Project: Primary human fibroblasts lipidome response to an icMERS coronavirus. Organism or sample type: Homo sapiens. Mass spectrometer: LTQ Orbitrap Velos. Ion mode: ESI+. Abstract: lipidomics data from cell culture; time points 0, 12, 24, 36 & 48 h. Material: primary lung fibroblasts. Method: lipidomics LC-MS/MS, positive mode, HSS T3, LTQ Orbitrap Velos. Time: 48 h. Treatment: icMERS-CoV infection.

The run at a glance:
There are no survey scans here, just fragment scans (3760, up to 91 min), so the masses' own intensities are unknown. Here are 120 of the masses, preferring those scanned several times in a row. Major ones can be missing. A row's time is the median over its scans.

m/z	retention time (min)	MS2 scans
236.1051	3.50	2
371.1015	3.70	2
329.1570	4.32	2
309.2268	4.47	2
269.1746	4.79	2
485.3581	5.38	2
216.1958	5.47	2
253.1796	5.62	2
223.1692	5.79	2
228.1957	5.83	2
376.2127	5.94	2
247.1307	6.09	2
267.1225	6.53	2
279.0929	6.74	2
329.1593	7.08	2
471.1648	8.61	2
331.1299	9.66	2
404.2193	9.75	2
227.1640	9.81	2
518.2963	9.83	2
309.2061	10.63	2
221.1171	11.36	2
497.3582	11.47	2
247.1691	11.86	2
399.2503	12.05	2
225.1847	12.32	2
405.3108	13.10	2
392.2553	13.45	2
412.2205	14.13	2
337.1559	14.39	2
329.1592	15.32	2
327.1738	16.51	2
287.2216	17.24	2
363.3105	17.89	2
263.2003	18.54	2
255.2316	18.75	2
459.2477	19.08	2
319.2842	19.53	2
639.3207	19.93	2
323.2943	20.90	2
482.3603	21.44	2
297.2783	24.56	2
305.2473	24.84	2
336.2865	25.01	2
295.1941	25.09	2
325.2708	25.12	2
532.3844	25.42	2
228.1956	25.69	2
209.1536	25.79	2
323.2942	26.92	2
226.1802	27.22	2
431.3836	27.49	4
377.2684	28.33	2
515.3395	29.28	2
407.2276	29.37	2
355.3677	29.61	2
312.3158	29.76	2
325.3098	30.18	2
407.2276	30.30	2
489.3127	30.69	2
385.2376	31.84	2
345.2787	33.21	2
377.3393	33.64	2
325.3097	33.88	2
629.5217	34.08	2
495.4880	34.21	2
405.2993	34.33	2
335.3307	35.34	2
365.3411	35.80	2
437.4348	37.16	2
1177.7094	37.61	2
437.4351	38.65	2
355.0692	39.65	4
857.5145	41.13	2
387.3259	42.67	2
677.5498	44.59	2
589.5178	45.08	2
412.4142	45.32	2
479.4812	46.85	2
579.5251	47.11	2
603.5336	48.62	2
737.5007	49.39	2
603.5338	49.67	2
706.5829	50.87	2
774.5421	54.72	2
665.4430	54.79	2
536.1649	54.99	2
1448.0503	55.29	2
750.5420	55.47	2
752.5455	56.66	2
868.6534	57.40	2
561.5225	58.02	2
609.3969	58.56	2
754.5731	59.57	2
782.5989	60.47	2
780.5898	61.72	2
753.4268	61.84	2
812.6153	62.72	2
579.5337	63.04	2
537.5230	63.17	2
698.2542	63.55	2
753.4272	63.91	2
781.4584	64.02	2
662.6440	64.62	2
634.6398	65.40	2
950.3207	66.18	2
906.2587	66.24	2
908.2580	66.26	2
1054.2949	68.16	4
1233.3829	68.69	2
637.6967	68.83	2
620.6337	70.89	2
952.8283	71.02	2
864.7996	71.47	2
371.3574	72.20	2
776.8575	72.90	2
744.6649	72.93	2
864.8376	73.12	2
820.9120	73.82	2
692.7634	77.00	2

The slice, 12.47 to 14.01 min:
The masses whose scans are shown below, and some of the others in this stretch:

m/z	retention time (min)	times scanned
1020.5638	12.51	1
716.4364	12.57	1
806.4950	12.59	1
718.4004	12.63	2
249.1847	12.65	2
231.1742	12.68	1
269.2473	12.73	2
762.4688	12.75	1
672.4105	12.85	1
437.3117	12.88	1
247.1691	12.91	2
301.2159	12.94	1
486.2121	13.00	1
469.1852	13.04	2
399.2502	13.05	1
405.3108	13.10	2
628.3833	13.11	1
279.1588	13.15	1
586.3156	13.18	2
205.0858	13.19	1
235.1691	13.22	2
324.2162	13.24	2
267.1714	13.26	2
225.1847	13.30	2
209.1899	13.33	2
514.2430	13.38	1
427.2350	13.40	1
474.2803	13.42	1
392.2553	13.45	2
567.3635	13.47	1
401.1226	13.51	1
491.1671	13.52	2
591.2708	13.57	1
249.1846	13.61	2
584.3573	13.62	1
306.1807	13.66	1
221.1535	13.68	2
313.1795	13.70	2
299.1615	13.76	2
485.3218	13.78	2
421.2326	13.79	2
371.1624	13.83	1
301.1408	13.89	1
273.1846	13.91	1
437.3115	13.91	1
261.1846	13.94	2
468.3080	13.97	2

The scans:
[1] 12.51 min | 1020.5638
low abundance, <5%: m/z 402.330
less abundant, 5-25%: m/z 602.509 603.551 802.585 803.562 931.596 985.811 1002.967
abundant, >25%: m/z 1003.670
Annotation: Tentative composition C50H84NO20+. The selected precursor is its M+2 isotope peak.

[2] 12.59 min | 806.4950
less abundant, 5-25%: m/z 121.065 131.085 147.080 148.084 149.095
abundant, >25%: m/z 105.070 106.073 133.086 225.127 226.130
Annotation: Small ions: 133.086 C6H13O3+, 131.085 C10H11+, 121.065 C8H9O+, 105.070 C8H9+. Possible markers: 133.086 (polyethylene glycol unit). No confident formula. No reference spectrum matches.

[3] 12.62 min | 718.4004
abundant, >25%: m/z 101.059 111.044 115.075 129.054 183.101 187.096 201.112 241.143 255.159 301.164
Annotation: Tentative composition C35H60NO14+. Confidence 0.57.
Candidates for C35H56O14 [M+NH4]+, with the chance of each:
O=C1CCCCOC(=O)CCCCC(=O)OCCCCOC(=O)CCCCC(=O)OCCCCOC(=O)CCCCC(=O)OCCCCO1 (in silico): 0.09
CCC1CC(=O)OC(CC)CC(=O)OC(CC)CC(=O)OC(CC)CC(=O)OC(CC)CC(=O)OC(CC)CC(=O)OC(CC)CC(=O)O1: 0.05
not listed: 0.86
Annotated peaks:
m/z 301.164 C15H25O6+
m/z 255.159 C14H23O4+
m/z 241.143 C13H21O4+
m/z 201.112 C10H17O4+
m/z 187.096 C9H15O4+
m/z 183.101 C10H15O3+
m/z 129.054 C6H9O3+
m/z 115.075 C6H11O2+
m/z 111.044 C6H7O2+
m/z 101.059 C5H9O2+

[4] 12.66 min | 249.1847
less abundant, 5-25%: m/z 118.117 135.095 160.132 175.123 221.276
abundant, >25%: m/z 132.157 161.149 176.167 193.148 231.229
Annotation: Composition C16H25O2+; not identified further. A better scan would help confirm this. Much of the strong signal is not assigned to this ion.

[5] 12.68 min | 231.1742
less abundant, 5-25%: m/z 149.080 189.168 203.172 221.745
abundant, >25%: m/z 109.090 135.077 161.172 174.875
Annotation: Composition C16H23O+; not identified further. A better scan would help confirm this. Much of the strong signal is not assigned to this ion.

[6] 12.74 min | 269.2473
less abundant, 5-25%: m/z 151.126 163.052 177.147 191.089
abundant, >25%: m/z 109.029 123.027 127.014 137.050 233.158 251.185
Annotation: Tentative composition C17H33O2+. Much of the strong signal is not assigned to this ion.

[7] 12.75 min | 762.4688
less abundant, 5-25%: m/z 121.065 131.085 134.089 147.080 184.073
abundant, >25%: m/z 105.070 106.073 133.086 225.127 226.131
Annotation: Small ions: 133.086 C6H13O3+, 131.085 C10H11+, 121.065 C8H9O+, 105.070 C8H9+. Possible markers: 133.086 (polyethylene glycol unit). No confident formula. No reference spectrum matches.

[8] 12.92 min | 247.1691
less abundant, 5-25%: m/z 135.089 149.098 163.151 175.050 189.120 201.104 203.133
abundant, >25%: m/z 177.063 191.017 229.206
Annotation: Composition C16H23O2+; not identified further. A better scan would help confirm this. Much of the strong signal is not assigned to this ion.

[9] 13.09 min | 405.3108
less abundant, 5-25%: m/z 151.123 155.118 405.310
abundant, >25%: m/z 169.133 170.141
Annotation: Candidate ion formulas, none certain: C24H41N2O3+ 0.88. The first would be C24H40N2O3 as [M+H]+. If C24H41N2O3+: fragment formulas: 169.133 C9H17N2O+, 155.118 C8H15N2O+, 151.123 C9H15N2+. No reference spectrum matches.

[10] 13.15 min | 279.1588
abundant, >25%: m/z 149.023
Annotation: [M+H]+ of C16H22O4; a weak lead is Dibutyl phthalate, CCCCOC(=O)c1ccccc1C(=O)OCCCC or something close to it. Confidence 0.52. Likely class: Benzene and substituted derivatives.
Annotated peaks:
m/z 149.023 C8H5O3+

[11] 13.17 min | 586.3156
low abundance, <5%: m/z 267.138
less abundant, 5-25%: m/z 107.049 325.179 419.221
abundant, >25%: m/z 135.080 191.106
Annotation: Tentatively CC(C)(c1ccc(O)cc1)c1ccc(OCC(O)COc2ccc(C(C)(C)c3ccc(OCC4CO4)cc3)cc2)cc1 (C36H40O6, [M+NH4]+). Confidence 0.57. Likely class: Benzene and substituted derivatives.
Candidates for C36H40O6 [M+NH4]+, with the chance of each:
CC(C)(c1ccc(O)cc1)c1ccc(OCC(O)COc2ccc(C(C)(C)c3ccc(OCC4CO4)cc3)cc2)cc1: 0.57
CC1(C)c2ccc(cc2)OCC(O)COc2ccc(cc2)C(C)(C)c2ccc(cc2)OCC(O)COc2ccc1cc2: 0.12
not listed: 0.31
Annotated peaks:
m/z 419.221 C27H31O4+
m/z 325.179 C21H25O3+
m/z 267.138 C18H19O2+
m/z 191.106 C12H15O2+
m/z 135.080 C9H11O+
m/z 107.049 C7H7O+

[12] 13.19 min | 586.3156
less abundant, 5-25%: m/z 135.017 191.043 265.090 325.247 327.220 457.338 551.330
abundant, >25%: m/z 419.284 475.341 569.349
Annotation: Composition C36H44NO6+; not identified further. A better scan would help confirm this. Much of the strong signal is not assigned to this ion.

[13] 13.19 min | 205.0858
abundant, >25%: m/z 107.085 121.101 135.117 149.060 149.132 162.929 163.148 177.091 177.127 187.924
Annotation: Tentative composition C12H13O3+. This spectrum alone may not be enough to confirm it.

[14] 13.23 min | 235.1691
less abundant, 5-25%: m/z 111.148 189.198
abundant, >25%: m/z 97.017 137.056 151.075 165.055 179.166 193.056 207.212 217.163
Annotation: Tentative composition C15H23O2+. Much of the strong signal is not assigned to this ion.

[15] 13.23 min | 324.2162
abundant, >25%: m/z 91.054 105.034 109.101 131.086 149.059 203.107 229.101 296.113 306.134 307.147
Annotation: Tentative composition C18H30NO4+.

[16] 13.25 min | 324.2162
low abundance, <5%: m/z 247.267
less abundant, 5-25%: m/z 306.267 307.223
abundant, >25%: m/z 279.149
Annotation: Tentative composition C18H30NO4+.

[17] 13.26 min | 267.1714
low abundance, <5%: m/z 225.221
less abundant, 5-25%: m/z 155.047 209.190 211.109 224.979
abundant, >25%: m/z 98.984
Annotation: [M+H]+ of C12H27O4P, probably Tributyl phosphate, CCCCOP(=O)(OCCCC)OCCCC. Confidence 0.89. Likely class: Organic phosphoric acids and derivatives.
Candidates for C12H27O4P [M+H]+, with the chance of each:
Tributyl phosphate, CCCCOP(=O)(OCCCC)OCCCC: 0.89
not listed: 0.11
Annotated peaks:
m/z 211.109 C8H20O4P+ (piece *OP(=O)(OCCCC)OCCCC)
m/z 155.047 C4H12O4P+
m/z 98.984 H4O4P+

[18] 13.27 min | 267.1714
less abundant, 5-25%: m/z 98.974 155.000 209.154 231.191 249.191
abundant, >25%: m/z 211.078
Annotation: Composition C12H28O4P+; not identified further. A better scan would help confirm this. Much of the strong signal is not assigned to this ion.

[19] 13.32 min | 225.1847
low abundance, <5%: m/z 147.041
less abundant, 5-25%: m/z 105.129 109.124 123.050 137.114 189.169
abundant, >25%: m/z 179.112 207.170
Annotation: Tentative composition C14H25O2+.

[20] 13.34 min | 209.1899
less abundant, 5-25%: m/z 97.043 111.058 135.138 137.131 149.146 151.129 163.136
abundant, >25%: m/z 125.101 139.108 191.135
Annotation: Composition C14H25O+; not identified further. A better scan would help confirm this. Much of the strong signal is not assigned to this ion.

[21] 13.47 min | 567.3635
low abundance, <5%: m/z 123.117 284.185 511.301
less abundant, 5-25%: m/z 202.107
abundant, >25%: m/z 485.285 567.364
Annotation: C30H51N2O8+; most likely C30H50N2O8 as [M+H]+. No structure assigned. Confidence 0.74.
Annotated peaks:
m/z 567.364 C30H51N2O8+ (precursor)
m/z 511.301 C26H43N2O8+ loss of C4H8
m/z 485.285 C24H41N2O8+ loss of C6H10
m/z 284.185 C15H26NO4+
m/z 202.107 C9H16NO4+
m/z 123.117 C9H15+

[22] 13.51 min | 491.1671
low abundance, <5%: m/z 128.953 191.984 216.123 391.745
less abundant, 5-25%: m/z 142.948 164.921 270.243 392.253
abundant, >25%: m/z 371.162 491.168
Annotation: Tentative composition C26H28NaO8+. Another ion of the same compound would help confirm this. Confidence 0.63.

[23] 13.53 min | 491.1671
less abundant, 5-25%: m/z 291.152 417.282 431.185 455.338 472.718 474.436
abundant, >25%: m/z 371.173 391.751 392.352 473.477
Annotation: Tentative composition C26H28NaO8+. Another ion of the same compound would help confirm this. Much of the strong signal is not assigned to this ion.

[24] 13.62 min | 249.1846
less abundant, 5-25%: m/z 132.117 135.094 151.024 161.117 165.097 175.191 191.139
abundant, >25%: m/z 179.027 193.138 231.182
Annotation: Composition C16H25O2+; not identified further. A better scan would help confirm this. Much of the strong signal is not assigned to this ion.

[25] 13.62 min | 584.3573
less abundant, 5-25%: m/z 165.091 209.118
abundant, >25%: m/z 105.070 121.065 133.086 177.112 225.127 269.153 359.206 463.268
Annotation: Candidate ion formulas, none certain: C34H50NO7+ 0.80. If C34H50NO7+: peaks explained: 463.268 C26H39O7+, 359.206 C18H31O7+, 269.153 C18H21O2+, 225.127 C16H17O+, 209.118 C12H17O3+, 165.091 C10H13O2+, 121.065 C8H9O+, 105.070 C8H9+. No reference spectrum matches.

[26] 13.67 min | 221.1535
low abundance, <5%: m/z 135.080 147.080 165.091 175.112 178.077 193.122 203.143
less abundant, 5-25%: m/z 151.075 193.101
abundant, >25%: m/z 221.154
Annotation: C14H21O2+; most likely C14H20O2 as [M+H]+. No structure assigned. Confidence 0.86.
Annotated peaks:
m/z 221.154 C14H21O2+ (precursor)
m/z 203.143 C14H19O+ loss of H2O
m/z 193.122 C12H17O2+ loss of C2H4
m/z 175.112 C12H15O+ loss of C2H6O
m/z 165.091 C10H13O2+ loss of C4H8
m/z 151.075 C9H11O2+ loss of C5H10
m/z 147.080 C10H11O+ loss of C4H10O
m/z 135.080 C9H11O+ loss of C5H10O

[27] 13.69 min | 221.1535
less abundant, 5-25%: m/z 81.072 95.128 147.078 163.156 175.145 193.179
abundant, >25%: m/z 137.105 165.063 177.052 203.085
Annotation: Composition C14H21O2+; not identified further. A better scan would help confirm this. Much of the strong signal is not assigned to this ion.

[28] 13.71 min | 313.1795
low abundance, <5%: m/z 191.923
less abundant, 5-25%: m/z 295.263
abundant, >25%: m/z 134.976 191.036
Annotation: Composition C20H25O3+; not identified further. A better scan would help confirm this. Much of the strong signal is not assigned to this ion.

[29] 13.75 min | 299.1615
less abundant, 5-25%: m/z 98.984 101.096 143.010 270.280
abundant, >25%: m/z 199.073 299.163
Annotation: Tentatively Bis(2-butoxyethyl) hydrogen phosphate, CCCCOCCOP(=O)(O)OCCOCCCC (C12H27O6P, [M+H]+). Confidence 0.51.
Candidates for C12H27O6P [M+H]+, with the chance of each:
Bis(2-butoxyethyl) hydrogen phosphate, CCCCOCCOP(=O)(O)OCCOCCCC: 0.51
bis(1-butoxyethyl) hydrogen phosphate, CCCCOC(C)OP(=O)(O)OC(C)OCCCC: 0.03
not listed: 0.46
Annotated peaks:
m/z 299.163 C12H28O6P+ (precursor)
m/z 199.073 C6H16O5P+
m/z 143.010 C2H8O5P+
m/z 101.096 C6H13O+
m/z 98.984 H4O4P+

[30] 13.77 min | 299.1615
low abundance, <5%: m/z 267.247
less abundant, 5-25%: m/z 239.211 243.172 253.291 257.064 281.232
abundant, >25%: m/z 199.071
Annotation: Composition C12H28O6P+; not identified further. A better scan would help confirm this.

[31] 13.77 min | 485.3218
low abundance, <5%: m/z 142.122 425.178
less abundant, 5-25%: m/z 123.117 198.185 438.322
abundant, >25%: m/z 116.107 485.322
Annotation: Tentative composition C25H45N2O7+. Confidence 0.76.
Annotated peaks:
m/z 485.322 C25H45N2O7+ (precursor)
m/z 198.185 C12H24NO+
m/z 142.122 C8H16NO+
m/z 123.117 C9H15+
m/z 116.107 C6H14NO+

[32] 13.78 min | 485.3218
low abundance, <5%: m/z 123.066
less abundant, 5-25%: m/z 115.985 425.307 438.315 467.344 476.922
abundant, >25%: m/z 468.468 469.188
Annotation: Tentative composition C25H45N2O7+. A better scan would help confirm this. Much of the strong signal is not assigned to this ion.

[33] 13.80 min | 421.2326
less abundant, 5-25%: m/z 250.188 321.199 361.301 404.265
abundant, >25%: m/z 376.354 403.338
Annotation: Composition C18H39NaO7P+; not identified further. A better scan would help confirm this. Much of the strong signal is not assigned to this ion.

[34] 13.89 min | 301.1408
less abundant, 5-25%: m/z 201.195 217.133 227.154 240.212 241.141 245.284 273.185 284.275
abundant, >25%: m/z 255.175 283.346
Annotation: Composition C16H22NaO4+; not identified further. A better scan would help confirm this. Much of the strong signal is not assigned to this ion.

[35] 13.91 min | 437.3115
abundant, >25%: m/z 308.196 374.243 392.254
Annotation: Tentative composition C23H41N4O4+. Confidence 0.54.
Annotated peaks:
m/z 392.254 C21H34N3O4+ loss of C2H7N
m/z 374.243 C21H32N3O3+
m/z 308.196 C16H26N3O3+

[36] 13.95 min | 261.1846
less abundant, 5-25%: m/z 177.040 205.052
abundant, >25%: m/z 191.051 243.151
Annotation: Composition C17H25O2+; not identified further. A better scan would help confirm this. Much of the strong signal is not assigned to this ion.

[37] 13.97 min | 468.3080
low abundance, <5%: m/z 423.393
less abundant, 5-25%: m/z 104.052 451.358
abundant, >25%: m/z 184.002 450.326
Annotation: Composition C22H47NO7P+; not identified further. A better scan would help confirm this. Much of the strong signal is not assigned to this ion.

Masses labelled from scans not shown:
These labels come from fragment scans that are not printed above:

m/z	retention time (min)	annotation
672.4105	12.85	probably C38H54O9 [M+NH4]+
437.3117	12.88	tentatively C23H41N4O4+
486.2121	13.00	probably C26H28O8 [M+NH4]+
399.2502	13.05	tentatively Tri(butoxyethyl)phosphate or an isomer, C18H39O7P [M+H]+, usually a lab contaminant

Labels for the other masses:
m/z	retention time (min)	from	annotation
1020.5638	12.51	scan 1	perhaps an isotope peak of C50H84NO20+
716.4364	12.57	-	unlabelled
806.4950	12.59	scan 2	unlabelled
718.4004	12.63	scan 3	tentatively C35H60NO14+
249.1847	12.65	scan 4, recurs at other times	probably C16H25O2+ (the spectrum may be mixed) (perhaps background, or a peak's tail)
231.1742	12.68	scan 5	probably C16H23O+ (the spectrum may be mixed)
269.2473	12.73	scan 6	tentatively C17H33O2+ (the spectrum may be mixed)
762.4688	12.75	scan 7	unlabelled
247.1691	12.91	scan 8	probably C16H23O2+ (the spectrum may be mixed)
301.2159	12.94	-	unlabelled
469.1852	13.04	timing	probably [M+H]+ of the molecule that gives 486.2121 (C26H28O8)
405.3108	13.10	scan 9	unlabelled
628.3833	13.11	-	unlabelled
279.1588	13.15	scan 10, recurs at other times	tentatively Dibutyl phthalate or an isomer, C16H22O4 [M+H]+, usually a lab contaminant (perhaps background, or a peak's tail)
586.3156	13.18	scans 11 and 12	tentatively CC(C)(c1ccc(O)cc1)c1ccc(OCC(O)COc2ccc(C(C)(C)c3ccc(OCC4CO4)cc3)cc2)cc1, C36H40O6 [M+NH4]+, usually a lab contaminant
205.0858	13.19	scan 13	tentatively C12H13O3+
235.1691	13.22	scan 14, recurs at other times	tentatively C15H23O2+ (the spectrum may be mixed) (perhaps background, or a peak's tail)
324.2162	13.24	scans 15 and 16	tentatively C18H30NO4+
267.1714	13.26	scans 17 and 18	likely Tributyl phosphate, C12H27O4P [M+H]+, usually a lab contaminant
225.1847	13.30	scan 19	tentatively C14H25O2+
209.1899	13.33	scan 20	probably C14H25O+ (the spectrum may be mixed)
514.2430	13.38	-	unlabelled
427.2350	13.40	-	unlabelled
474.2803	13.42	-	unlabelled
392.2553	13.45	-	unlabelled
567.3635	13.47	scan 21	probably C30H50N2O8 [M+H]+
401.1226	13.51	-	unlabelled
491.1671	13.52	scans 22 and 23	tentatively C26H28NaO8+
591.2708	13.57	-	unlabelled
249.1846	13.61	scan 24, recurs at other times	probably C16H25O2+ (the spectrum may be mixed) (perhaps background, or a peak's tail)
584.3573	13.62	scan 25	unlabelled
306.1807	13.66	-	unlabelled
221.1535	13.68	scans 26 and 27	probably C14H20O2 [M+H]+
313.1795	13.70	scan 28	probably C20H25O3+ (the spectrum may be mixed)
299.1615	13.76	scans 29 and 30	tentatively Bis(2-butoxyethyl) hydrogen phosphate, C12H27O6P [M+H]+, usually a lab contaminant
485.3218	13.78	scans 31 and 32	tentatively C25H45N2O7+
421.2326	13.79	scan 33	probably C18H39NaO7P+ (the spectrum may be mixed)
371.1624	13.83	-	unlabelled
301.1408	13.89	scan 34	probably C16H22NaO4+ (the spectrum may be mixed)
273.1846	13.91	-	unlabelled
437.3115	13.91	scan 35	tentatively C23H41N4O4+
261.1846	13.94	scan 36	probably C17H25O2+ (the spectrum may be mixed)
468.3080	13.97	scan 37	probably C22H47NO7P+ (the spectrum may be mixed)

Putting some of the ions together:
- At 13.00 min, 2 masses probably come from one molecule, C26H28O8: 486.2121 [M+NH4]+ and 469.1852 [M+H]+.